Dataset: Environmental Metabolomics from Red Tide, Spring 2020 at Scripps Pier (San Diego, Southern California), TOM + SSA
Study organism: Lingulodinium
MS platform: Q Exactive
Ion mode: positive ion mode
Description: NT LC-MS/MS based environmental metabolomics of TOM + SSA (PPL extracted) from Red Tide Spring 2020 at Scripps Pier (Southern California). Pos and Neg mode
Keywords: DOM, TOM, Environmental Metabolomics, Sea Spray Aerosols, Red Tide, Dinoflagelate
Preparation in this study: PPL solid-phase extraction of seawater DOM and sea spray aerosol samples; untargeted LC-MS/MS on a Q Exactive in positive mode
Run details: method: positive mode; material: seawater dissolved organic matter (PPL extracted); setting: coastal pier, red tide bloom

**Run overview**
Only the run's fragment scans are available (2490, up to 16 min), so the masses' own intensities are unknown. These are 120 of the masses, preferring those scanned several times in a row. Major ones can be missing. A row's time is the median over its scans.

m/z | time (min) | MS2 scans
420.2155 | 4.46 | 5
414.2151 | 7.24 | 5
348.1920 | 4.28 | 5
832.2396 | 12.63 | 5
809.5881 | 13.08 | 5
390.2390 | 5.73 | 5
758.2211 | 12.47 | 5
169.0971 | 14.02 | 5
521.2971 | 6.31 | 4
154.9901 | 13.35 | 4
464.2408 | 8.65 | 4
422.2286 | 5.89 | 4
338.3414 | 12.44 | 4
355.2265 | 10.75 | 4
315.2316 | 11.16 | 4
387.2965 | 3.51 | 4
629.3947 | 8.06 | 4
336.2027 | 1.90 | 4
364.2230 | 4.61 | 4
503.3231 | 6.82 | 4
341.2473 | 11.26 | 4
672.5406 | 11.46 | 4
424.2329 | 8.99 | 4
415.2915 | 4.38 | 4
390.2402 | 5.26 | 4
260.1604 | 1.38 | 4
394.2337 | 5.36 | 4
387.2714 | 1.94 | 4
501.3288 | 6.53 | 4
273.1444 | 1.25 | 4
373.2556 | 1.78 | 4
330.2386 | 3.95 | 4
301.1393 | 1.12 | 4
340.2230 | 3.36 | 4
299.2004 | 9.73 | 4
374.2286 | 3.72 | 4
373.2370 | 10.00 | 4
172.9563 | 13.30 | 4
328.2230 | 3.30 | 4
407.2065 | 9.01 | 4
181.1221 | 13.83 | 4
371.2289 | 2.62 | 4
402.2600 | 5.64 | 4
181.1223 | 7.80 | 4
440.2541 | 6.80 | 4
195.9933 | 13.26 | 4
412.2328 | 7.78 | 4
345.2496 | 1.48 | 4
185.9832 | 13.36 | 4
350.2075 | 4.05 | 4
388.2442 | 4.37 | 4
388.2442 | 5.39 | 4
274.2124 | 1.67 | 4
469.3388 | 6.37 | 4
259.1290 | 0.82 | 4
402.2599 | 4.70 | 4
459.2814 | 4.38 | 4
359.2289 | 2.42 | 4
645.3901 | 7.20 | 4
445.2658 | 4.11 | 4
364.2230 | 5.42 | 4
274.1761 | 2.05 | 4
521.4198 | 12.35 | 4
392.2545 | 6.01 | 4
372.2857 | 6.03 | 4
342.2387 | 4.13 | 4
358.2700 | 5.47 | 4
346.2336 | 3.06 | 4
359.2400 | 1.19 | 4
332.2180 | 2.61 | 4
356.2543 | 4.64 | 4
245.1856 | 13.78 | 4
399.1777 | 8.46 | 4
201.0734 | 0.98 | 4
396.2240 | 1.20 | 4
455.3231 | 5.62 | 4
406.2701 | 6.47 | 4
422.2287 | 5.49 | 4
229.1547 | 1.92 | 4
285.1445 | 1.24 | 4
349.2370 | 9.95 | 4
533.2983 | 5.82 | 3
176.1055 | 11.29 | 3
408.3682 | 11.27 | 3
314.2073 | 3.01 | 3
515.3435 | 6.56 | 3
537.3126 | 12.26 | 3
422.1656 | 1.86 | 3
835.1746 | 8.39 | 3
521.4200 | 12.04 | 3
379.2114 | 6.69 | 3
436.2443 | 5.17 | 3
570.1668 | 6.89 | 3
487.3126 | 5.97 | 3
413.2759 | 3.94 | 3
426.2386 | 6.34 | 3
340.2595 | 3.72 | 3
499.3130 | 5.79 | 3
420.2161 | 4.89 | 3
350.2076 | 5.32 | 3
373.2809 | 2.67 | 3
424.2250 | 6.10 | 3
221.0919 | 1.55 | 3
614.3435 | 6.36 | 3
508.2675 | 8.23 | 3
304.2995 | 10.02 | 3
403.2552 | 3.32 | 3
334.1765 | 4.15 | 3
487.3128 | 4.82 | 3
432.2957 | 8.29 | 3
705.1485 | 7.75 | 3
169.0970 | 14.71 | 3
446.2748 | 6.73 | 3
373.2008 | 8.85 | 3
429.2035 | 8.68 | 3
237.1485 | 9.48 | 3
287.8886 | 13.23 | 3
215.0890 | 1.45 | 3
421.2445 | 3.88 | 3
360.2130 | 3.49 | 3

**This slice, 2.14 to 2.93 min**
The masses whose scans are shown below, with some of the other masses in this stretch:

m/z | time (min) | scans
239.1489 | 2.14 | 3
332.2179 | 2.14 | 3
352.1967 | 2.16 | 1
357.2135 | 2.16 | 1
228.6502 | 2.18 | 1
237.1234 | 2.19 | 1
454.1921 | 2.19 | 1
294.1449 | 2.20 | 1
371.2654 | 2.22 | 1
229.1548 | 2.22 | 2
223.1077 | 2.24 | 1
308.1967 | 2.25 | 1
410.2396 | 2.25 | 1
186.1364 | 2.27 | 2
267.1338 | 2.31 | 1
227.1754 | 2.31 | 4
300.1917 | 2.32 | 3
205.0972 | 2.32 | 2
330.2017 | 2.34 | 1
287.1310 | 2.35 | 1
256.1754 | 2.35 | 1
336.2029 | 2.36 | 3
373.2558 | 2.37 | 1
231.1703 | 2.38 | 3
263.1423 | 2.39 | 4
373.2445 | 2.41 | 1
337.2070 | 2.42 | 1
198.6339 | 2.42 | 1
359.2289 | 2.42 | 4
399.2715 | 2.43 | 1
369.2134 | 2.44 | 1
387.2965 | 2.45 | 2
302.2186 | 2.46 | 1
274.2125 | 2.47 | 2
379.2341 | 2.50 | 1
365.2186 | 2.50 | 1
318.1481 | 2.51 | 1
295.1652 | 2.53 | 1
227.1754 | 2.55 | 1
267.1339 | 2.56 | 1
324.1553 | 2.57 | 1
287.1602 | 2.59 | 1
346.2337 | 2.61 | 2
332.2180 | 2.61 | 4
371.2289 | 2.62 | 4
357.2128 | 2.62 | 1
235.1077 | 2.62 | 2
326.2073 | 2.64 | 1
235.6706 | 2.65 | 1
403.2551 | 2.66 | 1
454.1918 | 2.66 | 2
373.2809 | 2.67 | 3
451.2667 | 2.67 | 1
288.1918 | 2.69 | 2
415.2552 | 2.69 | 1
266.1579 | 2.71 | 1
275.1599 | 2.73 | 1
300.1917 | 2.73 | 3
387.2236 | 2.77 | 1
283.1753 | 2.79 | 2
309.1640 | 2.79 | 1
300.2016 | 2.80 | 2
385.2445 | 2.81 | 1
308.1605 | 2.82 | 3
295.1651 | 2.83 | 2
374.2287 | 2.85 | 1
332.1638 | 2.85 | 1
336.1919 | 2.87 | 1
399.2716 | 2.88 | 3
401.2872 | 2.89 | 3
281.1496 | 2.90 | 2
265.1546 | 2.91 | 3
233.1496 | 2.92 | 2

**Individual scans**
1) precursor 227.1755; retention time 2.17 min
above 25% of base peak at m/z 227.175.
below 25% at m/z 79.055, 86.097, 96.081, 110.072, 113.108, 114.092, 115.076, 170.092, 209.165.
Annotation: The ion is C12H23N2O2+.
Peaks: m/z 79.055 C6H7+ | m/z 86.097 C5H12N+ | m/z 96.081 C6H10N+ | m/z 113.108 C6H13N2+ | m/z 114.092 C6H12NO+ | m/z 115.076 C6H11O2+ | m/z 209.165 C12H21N2O+ loss of H2O | m/z 227.175 C12H23N2O2+ precursor

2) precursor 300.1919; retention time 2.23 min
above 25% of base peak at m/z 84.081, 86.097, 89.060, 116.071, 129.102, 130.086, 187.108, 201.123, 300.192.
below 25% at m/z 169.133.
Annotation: Likely formula C14H25N3O4 ([M+H]+, ion C14H26N3O4+).
Peaks: m/z 84.081 C5H10N+ | m/z 86.097 C5H12N+ | m/z 116.071 C5H10NO2+ | m/z 129.102 C6H13N2O+ | m/z 130.086 C6H12NO2+ | m/z 169.133 C9H17N2O+ | m/z 187.108 C8H15N2O3+ | m/z 201.123 C9H17N2O3+ loss of C5H9NO | m/z 300.192 C14H26N3O4+ precursor

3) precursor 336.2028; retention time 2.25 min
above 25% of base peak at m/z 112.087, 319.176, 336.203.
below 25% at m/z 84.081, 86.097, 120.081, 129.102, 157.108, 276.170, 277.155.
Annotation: Likely formula C16H25N5O3 ([M+H]+, ion C16H26N5O3+).
Peaks: m/z 84.081 C5H10N+ | m/z 86.097 C5H12N+ | m/z 112.087 C5H10N3+ | m/z 129.102 C6H13N2O+ | m/z 157.108 C6H13N4O+ | m/z 276.170 C15H22N3O2+ loss of CH4N2O | m/z 277.155 C15H21N2O3+ loss of CH5N3 | m/z 319.176 C16H23N4O3+ loss of NH3 | m/z 336.203 C16H26N5O3+ precursor

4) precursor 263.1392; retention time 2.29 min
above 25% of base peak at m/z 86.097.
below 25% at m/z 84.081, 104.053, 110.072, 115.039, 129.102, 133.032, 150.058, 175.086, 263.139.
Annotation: The ion is C14H19N2O3+. Possibly formed in the source.
Peaks: m/z 84.081 C5H10N+ | m/z 86.097 C5H12N+ | m/z 129.102 C6H13N2O+ | m/z 263.139 C14H19N2O3+ precursor

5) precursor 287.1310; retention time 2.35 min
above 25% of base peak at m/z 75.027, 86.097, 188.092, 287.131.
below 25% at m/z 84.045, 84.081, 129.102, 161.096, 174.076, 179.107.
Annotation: By mass alone: 129.102 C6H13N2O+, 86.097 C5H12N+, 84.081 C5H10N+, 84.045 C4H6NO+. Commonly read as 86.097 (leucine or isoleucine immonium), 84.081 (lysine or pipecolate immonium), 84.045 (glutamate or glutamine fragment), though other structures fit.

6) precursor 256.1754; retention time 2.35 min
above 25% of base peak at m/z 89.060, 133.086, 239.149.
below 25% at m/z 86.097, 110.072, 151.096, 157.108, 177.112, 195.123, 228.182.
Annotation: Best ion formula, uncertain: C10H26NO6+.
Peaks: m/z 86.097 C5H12N+ | m/z 89.060 C4H9O2+ | m/z 133.086 C6H13O3+ | m/z 151.096 C6H15O4+ | m/z 177.112 C8H17O4+ | m/z 195.123 C8H19O5+ loss of C2H7NO | m/z 239.149 C10H23O6+ loss of NH3

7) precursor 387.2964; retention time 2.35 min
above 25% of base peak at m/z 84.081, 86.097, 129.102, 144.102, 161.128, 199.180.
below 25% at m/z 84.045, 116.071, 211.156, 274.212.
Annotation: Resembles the [M+H]+ spectrum of isoleucylisoleucyllysine (CCC(C)C(N)C(=O)NC(C(=O)NC(CCCCN)C(=O)O)C(C)CC, m/z 373.2809); the precursor differs by +CH2. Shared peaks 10, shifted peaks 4. Ion C19H39N4O4+, neutral C19H38N4O4. The link is tentative.
Peaks: m/z 84.045 C4H6NO+ | m/z 84.081 C5H10N+ | m/z 86.097 C5H12N+ | m/z 116.071 C5H10NO2+ | m/z 129.102 C6H13N2O+ | m/z 144.102 C7H14NO2+ | m/z 161.128 C7H17N2O2+ | m/z 199.180 C11H23N2O+ | m/z 274.212 C13H28N3O3+

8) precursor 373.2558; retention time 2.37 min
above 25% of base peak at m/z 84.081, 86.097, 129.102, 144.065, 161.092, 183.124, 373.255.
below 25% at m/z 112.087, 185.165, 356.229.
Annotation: Level 4: C16H32N6O4 | [M+H]+.
Peaks: m/z 84.081 C5H10N+ | m/z 86.097 C5H12N+ | m/z 112.087 C5H10N3+ | m/z 129.102 C6H13N2O+ | m/z 144.065 C6H10NO3+ | m/z 161.092 C6H13N2O3+ | m/z 183.124 C8H15N4O+ | m/z 185.165 C10H21N2O+ | m/z 373.255 C16H33N6O4+ precursor

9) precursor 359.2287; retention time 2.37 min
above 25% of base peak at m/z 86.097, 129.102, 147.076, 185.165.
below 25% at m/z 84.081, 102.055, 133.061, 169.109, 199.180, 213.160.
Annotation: Likely formula C16H30N4O5 ([M+H]+, ion C16H31N4O5+). Class: Polypeptides.
Peaks: m/z 84.081 C5H10N+ | m/z 86.097 C5H12N+ | m/z 102.055 C4H8NO2+ | m/z 129.102 C6H13N2O+ | m/z 133.061 C4H9N2O3+ | m/z 147.076 C5H11N2O3+ | m/z 169.109 C7H13N4O+ | m/z 185.165 C10H21N2O+ | m/z 199.180 C11H23N2O+ | m/z 213.160 C11H21N2O2+

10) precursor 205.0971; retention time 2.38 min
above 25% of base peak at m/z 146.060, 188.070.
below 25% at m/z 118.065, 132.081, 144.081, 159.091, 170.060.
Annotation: [M+H]+ of C11H12N2O2, probably Tryptophan, NC(Cc1c[nH]c2ccccc12)C(=O)O. Class: Indoles and derivatives.
Peaks: m/z 118.065 C8H8N+ (*c1c[nH]c2ccccc12) | m/z 132.081 C9H10N+ (*Cc1c[nH]c2ccccc12) | m/z 144.081 C10H10N+ loss of CH3NO2 | m/z 146.060 C9H8NO+ loss of C2H5NO | m/z 159.091 C10H11N2+ tryptophan immonium | m/z 170.060 C11H8NO+ loss of H2O + NH3 | m/z 188.070 C11H10NO2+ loss of NH3
Ranked candidates for C11H12N2O2 [M+H]+: Tryptophan, NC(Cc1c[nH]c2ccccc12)C(=O)O 84% | something else 16%

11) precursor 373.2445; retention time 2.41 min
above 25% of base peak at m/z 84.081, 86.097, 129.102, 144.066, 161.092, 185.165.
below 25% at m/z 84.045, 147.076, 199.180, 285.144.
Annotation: Likely formula C17H32N4O5 ([M+H]+, ion C17H33N4O5+).
Peaks: m/z 84.045 C4H6NO+ | m/z 84.081 C5H10N+ | m/z 86.097 C5H12N+ | m/z 129.102 C6H13N2O+ | m/z 144.066 C6H10NO3+ | m/z 147.076 C5H11N2O3+ | m/z 161.092 C6H13N2O3+ | m/z 185.165 C10H21N2O+ | m/z 199.180 C11H23N2O+ | m/z 285.144 C13H21N2O5+ loss of C4H12N2

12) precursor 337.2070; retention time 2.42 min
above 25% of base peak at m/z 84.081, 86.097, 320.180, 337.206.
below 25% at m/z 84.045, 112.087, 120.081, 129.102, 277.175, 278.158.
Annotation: Best ion formula, uncertain: C16H26N5O3+. The selected precursor is its M+1 isotope peak.

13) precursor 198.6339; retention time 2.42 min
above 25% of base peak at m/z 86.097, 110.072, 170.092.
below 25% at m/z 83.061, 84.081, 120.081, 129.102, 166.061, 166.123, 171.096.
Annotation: No annotation.

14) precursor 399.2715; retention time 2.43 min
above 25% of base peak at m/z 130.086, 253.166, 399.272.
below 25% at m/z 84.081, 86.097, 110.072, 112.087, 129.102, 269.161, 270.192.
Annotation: Likely formula C18H34N6O4 ([M+H]+, ion C18H35N6O4+).
Peaks: m/z 84.081 C5H10N+ | m/z 86.097 C5H12N+ | m/z 110.072 C5H8N3+ | m/z 112.087 C5H10N3+ | m/z 129.102 C6H13N2O+ | m/z 130.086 C6H12NO2+ | m/z 253.166 C12H21N4O2+ | m/z 269.161 C12H21N4O3+ | m/z 270.192 C12H24N5O2+ | m/z 399.272 C18H35N6O4+ precursor

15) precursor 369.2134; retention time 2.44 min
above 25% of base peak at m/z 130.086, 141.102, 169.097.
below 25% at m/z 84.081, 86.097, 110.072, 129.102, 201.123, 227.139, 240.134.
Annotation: Likely formula C17H28N4O5 ([M+H]+, ion C17H29N4O5+).
Peaks: m/z 84.081 C5H10N+ | m/z 86.097 C5H12N+ | m/z 110.072 C5H8N3+ | m/z 129.102 C6H13N2O+ | m/z 130.086 C6H12NO2+ | m/z 141.102 C7H13N2O+ | m/z 169.097 C8H13N2O2+ | m/z 201.123 C9H17N2O3+ | m/z 227.139 C11H19N2O3+ | m/z 240.134 C11H18N3O3+

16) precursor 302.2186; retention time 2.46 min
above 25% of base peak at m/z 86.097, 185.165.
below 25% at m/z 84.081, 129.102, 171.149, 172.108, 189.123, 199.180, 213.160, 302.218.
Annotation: Likely formula C13H27N5O3 ([M+H]+, ion C13H28N5O3+). Class: Carboxylic acids and derivatives.
Peaks: m/z 84.081 C5H10N+ | m/z 86.097 C5H12N+ | m/z 129.102 C6H13N2O+ | m/z 171.149 C9H19N2O+ | m/z 172.108 C7H14N3O2+ | m/z 185.165 C10H21N2O+ | m/z 189.123 C8H17N2O3+ | m/z 199.180 C11H23N2O+ | m/z 213.160 C11H21N2O2+ loss of C2H7N3O | m/z 302.218 C13H28N5O3+ precursor

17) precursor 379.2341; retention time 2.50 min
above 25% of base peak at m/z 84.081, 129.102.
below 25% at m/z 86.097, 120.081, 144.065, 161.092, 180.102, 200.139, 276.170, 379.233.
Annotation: Likely formula C19H30N4O4 ([M+H]+, ion C19H31N4O4+). Class: Carboxylic acids and derivatives.
Peaks: m/z 84.081 C5H10N+ | m/z 86.097 C5H12N+ | m/z 129.102 C6H13N2O+ | m/z 144.065 C6H10NO3+ | m/z 161.092 C6H13N2O3+ | m/z 180.102 C10H14NO2+ | m/z 200.139 C9H18N3O2+ | m/z 276.170 C15H22N3O2+ | m/z 379.233 C19H31N4O4+ precursor

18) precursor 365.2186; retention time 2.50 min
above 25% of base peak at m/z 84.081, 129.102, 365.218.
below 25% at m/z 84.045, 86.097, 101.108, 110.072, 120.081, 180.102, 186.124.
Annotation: [M+H]+ of C18H28N4O4; a weak lead is Lys-Ala-Phe, CC(NC(=O)C(N)CCCCN)C(=O)NC(Cc1ccccc1)C(=O)O or something close to it.
Peaks: m/z 84.045 C4H6NO+ | m/z 84.081 C5H10N+ | m/z 86.097 C5H12N+ | m/z 101.108 C5H13N2+ | m/z 110.072 C5H8N3+ | m/z 129.102 C6H13N2O+ | m/z 180.102 C10H14NO2+ | m/z 186.124 C8H16N3O2+ | m/z 365.218 C18H29N4O4+ precursor
Ranked candidates for C18H28N4O4 [M+H]+: Lys-Ala-Phe, CC(NC(=O)C(N)CCCCN)C(=O)NC(Cc1ccccc1)C(=O)O 36% | something else 64%

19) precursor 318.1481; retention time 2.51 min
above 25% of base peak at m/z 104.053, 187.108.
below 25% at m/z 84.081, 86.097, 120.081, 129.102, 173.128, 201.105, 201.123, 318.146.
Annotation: Likely formula C13H23N3O4S ([M+H]+, ion C13H24N3O4S+).
Peaks: m/z 84.081 C5H10N+ | m/z 86.097 C5H12N+ | m/z 104.053 C4H10NS+ | m/z 129.102 C6H13N2O+ | m/z 173.128 C8H17N2O2+ | m/z 187.108 C8H15N2O3+ | m/z 201.123 C9H17N2O3+ | m/z 318.146 C13H24N3O4S+ precursor
Ranked candidates for C13H23N3O4S [M+H]+: Met-Pro-Ala, CSCCC(N)C(=O)N1CCCC1C(=O)NC(C)C(=O)O 11% | Met-Ala-Pro, CSCCC(N)C(=O)NC(C)C(=O)N1CCCC1C(=O)O 7% | CSCCC(N)C(=O)N1CCCC1C(=O)NCCC(=O)O (in silico) 4% | COC(=O)CNC(=O)C1CCCN1C(=O)C(N)CCSC (in silico) 4% | something else 74%

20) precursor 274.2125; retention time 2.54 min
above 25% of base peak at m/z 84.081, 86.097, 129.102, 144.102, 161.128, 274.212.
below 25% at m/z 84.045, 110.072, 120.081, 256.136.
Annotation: Level 3: related to the [M+H]+ ion of isoleucyl-lysine, CCC(C)C(N)C(=O)NC(CCCCN)C(=O)O, with +CH2 (+14.0157 Da). (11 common, 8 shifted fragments) So [M+H]+ of C13H27N3O3. The link is tentative.
Peaks: m/z 84.045 C4H6NO+ | m/z 84.081 C5H10N+ | m/z 86.097 C5H12N+ | m/z 129.102 C6H13N2O+ | m/z 144.102 C7H14NO2+ | m/z 161.128 C7H17N2O2+ | m/z 274.212 C13H28N3O3+ precursor

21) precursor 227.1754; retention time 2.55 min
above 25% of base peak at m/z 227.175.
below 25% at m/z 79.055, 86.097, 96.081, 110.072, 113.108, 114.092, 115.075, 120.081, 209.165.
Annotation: The ion is C12H23N2O2+.
Peaks: m/z 79.055 C6H7+ | m/z 86.097 C5H12N+ | m/z 96.081 C6H10N+ | m/z 113.108 C6H13N2+ | m/z 114.092 C6H12NO+ | m/z 115.075 C6H11O2+ | m/z 209.165 C12H21N2O+ loss of H2O | m/z 227.175 C12H23N2O2+ precursor

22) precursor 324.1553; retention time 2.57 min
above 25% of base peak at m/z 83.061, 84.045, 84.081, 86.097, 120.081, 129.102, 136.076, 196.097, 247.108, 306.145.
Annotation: Likely formula C15H21N3O5 ([M+H]+, ion C15H22N3O5+). Class: Carboxylic acids and derivatives.
Peaks: m/z 83.061 C4H7N2+ | m/z 84.045 C4H6NO+ | m/z 84.081 C5H10N+ | m/z 86.097 C5H12N+ | m/z 129.102 C6H13N2O+ | m/z 136.076 C8H10NO+ | m/z 196.097 C10H14NO3+ | m/z 247.108 C13H15N2O3+ loss of C2H7NO2 | m/z 306.145 C15H20N3O4+ loss of H2O
Ranked candidates for C15H21N3O5 [M+H]+: COC(=O)C(Cc1ccc(O)cc1)NC(=O)C(N)CCC(N)=O (in silico) 22% | something else 78%

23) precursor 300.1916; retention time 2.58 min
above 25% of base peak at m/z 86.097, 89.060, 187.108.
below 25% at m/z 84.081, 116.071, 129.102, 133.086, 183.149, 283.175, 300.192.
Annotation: Likely formula C14H25N3O4 ([M+H]+, ion C14H26N3O4+).
Peaks: m/z 84.081 C5H10N+ | m/z 86.097 C5H12N+ | m/z 116.071 C5H10NO2+ | m/z 129.102 C6H13N2O+ | m/z 183.149 C10H19N2O+ | m/z 187.108 C8H15N2O3+ | m/z 300.192 C14H26N3O4+ precursor

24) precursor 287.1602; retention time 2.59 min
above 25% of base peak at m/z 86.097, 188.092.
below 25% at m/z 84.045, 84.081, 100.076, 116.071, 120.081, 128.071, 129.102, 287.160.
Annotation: Best ion formula, uncertain: C13H23N2O5+.
Peaks: m/z 84.045 C4H6NO+ | m/z 84.081 C5H10N+ | m/z 86.097 C5H12N+ | m/z 100.076 C5H10NO+ | m/z 116.071 C5H10NO2+ | m/z 128.071 C6H10NO2+ | m/z 129.102 C6H13N2O+ | m/z 188.092 C8H14NO4+ loss of C5H9NO | m/z 287.160 C13H23N2O5+ precursor

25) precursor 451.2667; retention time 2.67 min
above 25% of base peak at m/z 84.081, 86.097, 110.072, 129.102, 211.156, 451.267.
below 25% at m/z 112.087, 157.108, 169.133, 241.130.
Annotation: Best ion formula, uncertain: C21H35N6O5+.
Peaks: m/z 84.081 C5H10N+ | m/z 86.097 C5H12N+ | m/z 110.072 C5H8N3+ | m/z 112.087 C5H10N3+ | m/z 129.102 C6H13N2O+ | m/z 157.108 C6H13N4O+ | m/z 169.133 C9H17N2O+ | m/z 211.156 C10H19N4O+ | m/z 241.130 C10H17N4O3+ | m/z 451.267 C21H35N6O5+ precursor

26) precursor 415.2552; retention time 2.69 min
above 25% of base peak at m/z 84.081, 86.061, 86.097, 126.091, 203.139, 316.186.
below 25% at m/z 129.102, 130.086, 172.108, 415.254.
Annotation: Likely formula C19H34N4O6 ([M+H]+, ion C19H35N4O6+).
Peaks: m/z 84.081 C5H10N+ | m/z 86.061 C4H8NO+ | m/z 86.097 C5H12N+ | m/z 126.091 C7H12NO+ | m/z 129.102 C6H13N2O+ | m/z 130.086 C6H12NO2+ | m/z 172.108 C7H14N3O2+ | m/z 203.139 C9H19N2O3+ | m/z 316.186 C14H26N3O5+ loss of C5H9NO | m/z 415.254 C19H35N4O6+ precursor

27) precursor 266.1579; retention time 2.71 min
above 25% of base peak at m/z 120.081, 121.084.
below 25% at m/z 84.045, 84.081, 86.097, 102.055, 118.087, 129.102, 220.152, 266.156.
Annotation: The ion is C14H21N2O3+. Class: Carboxylic acids and derivatives. The selected precursor is its M+1 isotope peak.

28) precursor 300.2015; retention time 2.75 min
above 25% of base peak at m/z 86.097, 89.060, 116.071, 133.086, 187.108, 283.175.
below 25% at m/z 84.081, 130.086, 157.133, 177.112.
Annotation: The ion is C12H30NO7+.
Peaks: m/z 89.060 C4H9O2+ | m/z 133.086 C6H13O3+ | m/z 283.175 C12H27O7+ loss of NH3

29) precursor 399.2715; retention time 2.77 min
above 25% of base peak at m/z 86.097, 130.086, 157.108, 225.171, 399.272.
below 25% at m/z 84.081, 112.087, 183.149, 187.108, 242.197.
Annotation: Best ion formula, uncertain: C18H35N6O4+.
Peaks: m/z 84.081 C5H10N+ | m/z 86.097 C5H12N+ | m/z 112.087 C5H10N3+ | m/z 130.086 C6H12NO2+ | m/z 157.108 C6H13N4O+ | m/z 183.149 C10H19N2O+ | m/z 187.108 C8H15N2O3+ | m/z 225.171 C11H21N4O+ | m/z 242.197 C11H24N5O+ | m/z 399.272 C18H35N6O4+ precursor

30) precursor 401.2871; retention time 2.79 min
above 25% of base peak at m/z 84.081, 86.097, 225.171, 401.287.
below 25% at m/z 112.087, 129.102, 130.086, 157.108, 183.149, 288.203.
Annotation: Likely isoleucylleucylarginine, CCC(C)C(N)C(=O)NC(CC(C)C)C(=O)NC(CCCN=C(N)N)C(=O)O or a close isomer (C18H36N6O4, [M+H]+). Class: Polypeptides.
Peaks: m/z 84.081 C5H10N+ | m/z 86.097 C5H12N+ | m/z 112.087 C5H10N3+ | m/z 129.102 C6H13N2O+ | m/z 130.086 C6H12NO2+ | m/z 157.108 C6H13N4O+ | m/z 183.149 C10H19N2O+ | m/z 225.171 C11H21N4O+ | m/z 288.203 C12H26N5O3+ | m/z 401.287 C18H37N6O4+ precursor

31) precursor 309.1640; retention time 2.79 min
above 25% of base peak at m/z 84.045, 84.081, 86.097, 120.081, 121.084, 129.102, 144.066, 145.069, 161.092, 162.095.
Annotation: Likely formula C15H21N3O4 ([M+H]+, ion C15H22N3O4+). The selected precursor is its M+1 isotope peak.

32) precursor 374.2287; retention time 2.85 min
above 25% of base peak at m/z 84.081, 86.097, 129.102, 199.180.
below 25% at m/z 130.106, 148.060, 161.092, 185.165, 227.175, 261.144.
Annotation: [M+H]+ of C17H31N3O6; a weak lead is Ile-Ile-Glu, CCC(C)C(N)C(=O)NC(C(=O)NC(CCC(=O)O)C(=O)O)C(C)CC or something close to it.
Peaks: m/z 84.081 C5H10N+ | m/z 86.097 C5H12N+ | m/z 129.102 C6H13N2O+ | m/z 148.060 C5H10NO4+ | m/z 161.092 C6H13N2O3+ | m/z 185.165 C10H21N2O+ | m/z 199.180 C11H23N2O+ | m/z 227.175 C12H23N2O2+
Ranked candidates for C17H31N3O6 [M+H]+: Ile-Ile-Glu, CCC(C)C(N)C(=O)NC(C(=O)NC(CCC(=O)O)C(=O)O)C(C)CC 16% | Leu-Leu-Glu, CC(C)CC(N)C(=O)NC(CC(C)C)C(=O)NC(CCC(=O)O)C(=O)O 10% | Ile-Leu-Glu, CCC(C)C(N)C(=O)NC(CC(C)C)C(=O)NC(CCC(=O)O)C(=O)O 7% | Leu-Ile-Glu, CCC(C)C(NC(=O)C(N)CC(C)C)C(=O)NC(CCC(=O)O)C(=O)O 5% | something else 62%

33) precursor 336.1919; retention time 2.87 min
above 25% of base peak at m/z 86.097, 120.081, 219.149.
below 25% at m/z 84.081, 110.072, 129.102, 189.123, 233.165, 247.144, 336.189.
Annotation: [M+H]+ of C17H25N3O4; a weak lead is Ala-Val-Phe, CC(N)C(=O)NC(C(=O)NC(Cc1ccccc1)C(=O)O)C(C)C or something close to it.
Peaks: m/z 84.081 C5H10N+ | m/z 86.097 C5H12N+ | m/z 110.072 C5H8N3+ | m/z 129.102 C6H13N2O+ | m/z 189.123 C8H17N2O3+ | m/z 219.149 C13H19N2O+ | m/z 233.165 C14H21N2O+ | m/z 247.144 C14H19N2O2+ loss of C3H7NO2 | m/z 336.189 C17H26N3O4+ precursor

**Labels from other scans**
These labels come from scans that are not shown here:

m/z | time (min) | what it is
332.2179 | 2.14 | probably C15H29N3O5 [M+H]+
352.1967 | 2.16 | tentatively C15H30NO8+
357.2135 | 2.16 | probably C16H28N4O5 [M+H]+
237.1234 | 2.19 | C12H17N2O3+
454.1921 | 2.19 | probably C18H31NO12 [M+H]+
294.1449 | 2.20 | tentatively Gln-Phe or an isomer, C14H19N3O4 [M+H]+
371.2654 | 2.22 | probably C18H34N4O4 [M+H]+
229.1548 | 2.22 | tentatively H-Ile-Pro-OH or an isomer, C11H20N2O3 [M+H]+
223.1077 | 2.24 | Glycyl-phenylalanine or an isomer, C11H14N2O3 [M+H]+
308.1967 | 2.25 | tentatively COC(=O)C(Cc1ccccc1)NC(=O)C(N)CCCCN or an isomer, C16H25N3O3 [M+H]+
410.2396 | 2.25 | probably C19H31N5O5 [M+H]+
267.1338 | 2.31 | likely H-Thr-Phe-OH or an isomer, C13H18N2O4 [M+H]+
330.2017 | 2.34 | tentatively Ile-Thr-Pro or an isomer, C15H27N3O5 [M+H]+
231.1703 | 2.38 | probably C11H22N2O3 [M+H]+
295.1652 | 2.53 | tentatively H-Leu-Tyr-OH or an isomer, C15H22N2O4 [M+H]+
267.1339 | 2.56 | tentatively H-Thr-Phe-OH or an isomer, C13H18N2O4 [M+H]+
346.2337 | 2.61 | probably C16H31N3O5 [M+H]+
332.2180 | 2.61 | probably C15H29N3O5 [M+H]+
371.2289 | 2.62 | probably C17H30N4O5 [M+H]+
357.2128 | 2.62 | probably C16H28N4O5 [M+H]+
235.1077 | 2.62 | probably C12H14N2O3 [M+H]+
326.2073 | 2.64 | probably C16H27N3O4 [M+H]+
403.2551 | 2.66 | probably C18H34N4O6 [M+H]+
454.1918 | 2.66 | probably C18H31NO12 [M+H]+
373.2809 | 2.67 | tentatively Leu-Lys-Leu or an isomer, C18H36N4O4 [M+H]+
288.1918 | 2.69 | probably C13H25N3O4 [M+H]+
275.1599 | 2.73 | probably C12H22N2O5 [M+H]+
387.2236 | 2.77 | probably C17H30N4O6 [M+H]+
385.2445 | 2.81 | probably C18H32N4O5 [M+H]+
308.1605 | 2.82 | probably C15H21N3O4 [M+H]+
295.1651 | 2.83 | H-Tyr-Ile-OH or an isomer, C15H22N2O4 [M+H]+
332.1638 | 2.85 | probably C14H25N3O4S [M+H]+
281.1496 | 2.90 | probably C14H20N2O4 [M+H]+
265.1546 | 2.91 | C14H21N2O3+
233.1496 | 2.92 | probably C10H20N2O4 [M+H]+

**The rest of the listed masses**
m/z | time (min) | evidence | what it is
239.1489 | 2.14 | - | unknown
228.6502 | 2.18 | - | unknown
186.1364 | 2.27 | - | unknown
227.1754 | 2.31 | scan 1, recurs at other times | C12H23N2O2+ (perhaps background, or a peak's tail)
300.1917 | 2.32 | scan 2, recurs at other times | probably C14H25N3O4 [M+H]+ (perhaps background, or a peak's tail)
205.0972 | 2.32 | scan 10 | likely Tryptophan, C11H12N2O2 [M+H]+
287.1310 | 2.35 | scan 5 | unknown
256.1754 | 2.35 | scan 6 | tentatively C10H26NO6+
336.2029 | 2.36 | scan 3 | probably C16H25N5O3 [M+H]+
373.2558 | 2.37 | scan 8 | probably C16H32N6O4 [M+H]+
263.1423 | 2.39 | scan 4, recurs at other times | probably C14H19N2O3+ (perhaps background, or a peak's tail)
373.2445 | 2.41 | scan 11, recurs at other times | probably C17H32N4O5 [M+H]+ (perhaps background, or a peak's tail)
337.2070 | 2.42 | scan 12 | perhaps an isotope peak of C16H26N5O3+
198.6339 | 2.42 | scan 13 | unknown
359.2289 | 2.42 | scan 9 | probably C16H30N4O5 [M+H]+
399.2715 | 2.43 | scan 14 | probably C18H34N6O4 [M+H]+
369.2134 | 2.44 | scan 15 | probably C17H28N4O5 [M+H]+
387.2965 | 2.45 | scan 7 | probably C19H38N4O4 [M+H]+
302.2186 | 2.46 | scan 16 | probably C13H27N5O3 [M+H]+
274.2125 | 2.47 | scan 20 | probably C13H27N3O3 [M+H]+
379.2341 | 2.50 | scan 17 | probably C19H30N4O4 [M+H]+
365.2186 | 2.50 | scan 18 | tentatively Lys-Ala-Phe or an isomer, C18H28N4O4 [M+H]+
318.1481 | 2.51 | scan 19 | probably C13H23N3O4S [M+H]+
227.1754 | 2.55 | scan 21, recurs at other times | C12H23N2O2+ (perhaps background, or a peak's tail)
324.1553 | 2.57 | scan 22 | probably C15H21N3O5 [M+H]+
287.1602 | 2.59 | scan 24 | tentatively C13H23N2O5+
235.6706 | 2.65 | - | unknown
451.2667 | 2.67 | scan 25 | tentatively C21H35N6O5+
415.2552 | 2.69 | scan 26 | probably C19H34N4O6 [M+H]+
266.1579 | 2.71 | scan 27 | perhaps an isotope peak of C14H21N2O3+
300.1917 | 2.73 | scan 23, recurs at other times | probably C14H25N3O4 [M+H]+ (perhaps background, or a peak's tail)
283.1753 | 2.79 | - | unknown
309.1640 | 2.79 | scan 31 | perhaps an isotope peak of C15H22N3O4+
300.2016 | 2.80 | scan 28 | C12H30NO7+
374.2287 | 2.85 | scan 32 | tentatively Ile-Ile-Glu or an isomer, C17H31N3O6 [M+H]+
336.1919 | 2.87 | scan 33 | tentatively Ala-Val-Phe or an isomer, C17H25N3O4 [M+H]+
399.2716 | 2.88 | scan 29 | tentatively C18H35N6O4+
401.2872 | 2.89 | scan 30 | likely isoleucylleucylarginine or an isomer, C18H36N6O4 [M+H]+